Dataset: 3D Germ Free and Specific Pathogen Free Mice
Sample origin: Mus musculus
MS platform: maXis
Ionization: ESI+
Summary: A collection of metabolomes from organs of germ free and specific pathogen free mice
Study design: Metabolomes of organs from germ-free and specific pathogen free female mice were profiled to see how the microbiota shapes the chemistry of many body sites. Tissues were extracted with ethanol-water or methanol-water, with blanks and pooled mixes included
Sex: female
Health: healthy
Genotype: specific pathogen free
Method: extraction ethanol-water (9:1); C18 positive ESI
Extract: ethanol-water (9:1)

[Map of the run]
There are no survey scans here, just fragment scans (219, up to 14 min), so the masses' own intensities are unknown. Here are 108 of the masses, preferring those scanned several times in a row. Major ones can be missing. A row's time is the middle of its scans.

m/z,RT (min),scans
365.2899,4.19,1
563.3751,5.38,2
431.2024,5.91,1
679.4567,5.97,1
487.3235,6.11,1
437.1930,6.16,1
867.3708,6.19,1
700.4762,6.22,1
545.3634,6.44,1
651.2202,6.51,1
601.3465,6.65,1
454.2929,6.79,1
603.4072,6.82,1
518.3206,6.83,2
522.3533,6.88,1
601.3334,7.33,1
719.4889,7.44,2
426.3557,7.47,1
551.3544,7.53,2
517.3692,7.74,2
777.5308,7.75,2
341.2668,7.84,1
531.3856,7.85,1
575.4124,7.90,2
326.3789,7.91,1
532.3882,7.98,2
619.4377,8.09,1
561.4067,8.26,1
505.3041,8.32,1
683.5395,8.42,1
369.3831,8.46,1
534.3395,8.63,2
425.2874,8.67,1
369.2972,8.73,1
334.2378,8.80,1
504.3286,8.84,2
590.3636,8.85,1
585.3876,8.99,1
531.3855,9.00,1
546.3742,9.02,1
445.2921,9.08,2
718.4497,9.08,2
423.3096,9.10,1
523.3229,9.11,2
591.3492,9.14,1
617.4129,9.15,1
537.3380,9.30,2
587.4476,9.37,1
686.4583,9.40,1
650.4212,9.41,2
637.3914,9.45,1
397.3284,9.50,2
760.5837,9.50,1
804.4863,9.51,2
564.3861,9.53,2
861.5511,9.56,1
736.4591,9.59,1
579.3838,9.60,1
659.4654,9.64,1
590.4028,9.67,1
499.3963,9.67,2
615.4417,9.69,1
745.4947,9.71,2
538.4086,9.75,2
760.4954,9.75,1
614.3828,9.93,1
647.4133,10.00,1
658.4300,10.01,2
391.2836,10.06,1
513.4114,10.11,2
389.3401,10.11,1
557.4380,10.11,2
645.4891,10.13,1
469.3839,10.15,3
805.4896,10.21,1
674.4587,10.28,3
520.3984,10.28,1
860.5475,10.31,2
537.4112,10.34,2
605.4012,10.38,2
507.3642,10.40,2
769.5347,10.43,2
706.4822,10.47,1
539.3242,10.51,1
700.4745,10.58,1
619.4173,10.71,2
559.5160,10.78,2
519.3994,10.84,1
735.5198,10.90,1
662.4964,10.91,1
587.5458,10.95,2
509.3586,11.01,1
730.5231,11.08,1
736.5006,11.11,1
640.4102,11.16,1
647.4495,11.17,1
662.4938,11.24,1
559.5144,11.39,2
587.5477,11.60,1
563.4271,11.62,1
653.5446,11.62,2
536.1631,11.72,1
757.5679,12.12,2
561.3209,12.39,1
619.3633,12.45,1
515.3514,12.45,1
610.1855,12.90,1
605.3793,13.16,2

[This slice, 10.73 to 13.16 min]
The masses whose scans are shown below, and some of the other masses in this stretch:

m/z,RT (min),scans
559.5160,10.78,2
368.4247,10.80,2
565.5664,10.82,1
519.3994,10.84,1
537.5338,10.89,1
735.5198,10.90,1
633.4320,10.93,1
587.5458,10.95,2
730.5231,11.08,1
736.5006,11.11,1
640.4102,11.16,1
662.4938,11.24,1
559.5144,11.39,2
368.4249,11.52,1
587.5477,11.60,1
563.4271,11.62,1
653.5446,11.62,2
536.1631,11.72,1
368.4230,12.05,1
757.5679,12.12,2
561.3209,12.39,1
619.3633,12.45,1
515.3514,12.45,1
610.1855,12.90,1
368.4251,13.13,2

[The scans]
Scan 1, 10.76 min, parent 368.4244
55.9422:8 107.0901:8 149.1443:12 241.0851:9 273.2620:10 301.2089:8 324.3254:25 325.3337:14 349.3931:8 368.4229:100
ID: Tentative composition C25H54N+.

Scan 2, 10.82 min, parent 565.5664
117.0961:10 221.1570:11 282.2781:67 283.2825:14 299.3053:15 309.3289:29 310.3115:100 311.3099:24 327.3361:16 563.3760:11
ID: Tentative composition C36H73N2O2+.
Annotated peaks:
- 282.2781 C18H36NO+
- 299.3053 C18H39N2O+
- 310.3115 C20H40NO+
- 327.3361 C20H43N2O+
Chance of each structure for C36H72N2O2 [M+H]+:
- N-[2-(hexadecanoylamino)ethyl]octadecanamide, CCCCCCCCCCCCCCCCCC(=O)NCCNC(=O)CCCCCCCCCCCCCCC: 0.31
- N-[4-(hexadecanoylamino)butyl]hexadecanamide, CCCCCCCCCCCCCCCC(=O)NCCCCNC(=O)CCCCCCCCCCCCCCC: 0.10
- other: 0.59

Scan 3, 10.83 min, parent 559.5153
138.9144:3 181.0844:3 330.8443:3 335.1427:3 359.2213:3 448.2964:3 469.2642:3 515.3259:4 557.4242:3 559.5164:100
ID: Tentative composition C34H68N2NaO2+. This ion alone may not settle the call.

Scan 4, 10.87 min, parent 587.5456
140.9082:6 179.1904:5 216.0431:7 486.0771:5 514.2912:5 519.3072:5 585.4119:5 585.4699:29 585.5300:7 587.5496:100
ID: Tentative composition C36H72N2NaO2+. This ion alone may not settle the call.

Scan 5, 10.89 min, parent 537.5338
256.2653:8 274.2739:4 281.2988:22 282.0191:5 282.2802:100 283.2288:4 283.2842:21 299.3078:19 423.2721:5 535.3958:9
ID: Tentative composition C34H69N2O2+. This scan alone may not settle the call.
Annotated peaks:
- 274.2739 C16H36NO2+
- 282.2802 C18H36NO+
Chance of each structure for C34H68N2O2 [M+H]+:
- N-[2-(hexadecanoylamino)ethyl]hexadecanamide, CCCCCCCCCCCCCCCC(=O)NCCNC(=O)CCCCCCCCCCCCCCC: 0.22
- 2-hexyl-N-[2-(2-hexyldecanoylamino)ethyl]decanamide, CCCCCCCCC(CCCCCC)C(=O)NCCNC(=O)C(CCCCCC)CCCCCCCC: 0.08
- other: 0.70

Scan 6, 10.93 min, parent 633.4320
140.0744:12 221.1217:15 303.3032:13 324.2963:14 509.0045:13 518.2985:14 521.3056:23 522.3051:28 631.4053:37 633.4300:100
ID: Tentative composition C35H62NaO8+. This scan alone may not settle the call.

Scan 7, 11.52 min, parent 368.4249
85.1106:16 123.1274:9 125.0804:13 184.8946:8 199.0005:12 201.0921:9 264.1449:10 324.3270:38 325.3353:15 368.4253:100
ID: Tentative composition C25H54N+. This scan alone may not settle the call.

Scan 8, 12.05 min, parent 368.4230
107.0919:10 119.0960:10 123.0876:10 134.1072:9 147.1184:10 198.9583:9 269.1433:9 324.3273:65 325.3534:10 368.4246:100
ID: Tentative composition C25H54N+. This scan alone may not settle the call.

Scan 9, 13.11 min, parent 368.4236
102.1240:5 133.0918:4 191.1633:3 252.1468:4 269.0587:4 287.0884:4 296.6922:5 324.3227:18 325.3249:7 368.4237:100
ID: Tentative composition C25H54N+. This scan alone may not settle the call.

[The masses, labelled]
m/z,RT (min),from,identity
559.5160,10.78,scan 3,tentatively C34H68N2NaO2+
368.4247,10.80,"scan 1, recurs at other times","tentatively C25H54N+ (perhaps background, or a peak's tail)"
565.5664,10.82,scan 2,tentatively C36H73N2O2+
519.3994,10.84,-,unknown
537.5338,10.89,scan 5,tentatively C34H69N2O2+
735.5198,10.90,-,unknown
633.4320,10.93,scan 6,tentatively C35H62NaO8+
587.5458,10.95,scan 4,tentatively C36H72N2NaO2+
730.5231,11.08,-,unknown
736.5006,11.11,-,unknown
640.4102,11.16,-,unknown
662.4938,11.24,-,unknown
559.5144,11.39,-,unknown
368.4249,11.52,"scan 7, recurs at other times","tentatively C25H54N+ (perhaps background, or a peak's tail)"
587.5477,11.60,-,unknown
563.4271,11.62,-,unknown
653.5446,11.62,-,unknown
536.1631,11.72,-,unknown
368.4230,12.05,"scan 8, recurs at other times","tentatively C25H54N+ (perhaps background, or a peak's tail)"
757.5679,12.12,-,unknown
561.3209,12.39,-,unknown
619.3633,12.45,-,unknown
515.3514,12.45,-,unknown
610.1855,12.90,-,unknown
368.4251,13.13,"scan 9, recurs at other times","tentatively C25H54N+ (perhaps background, or a peak's tail)"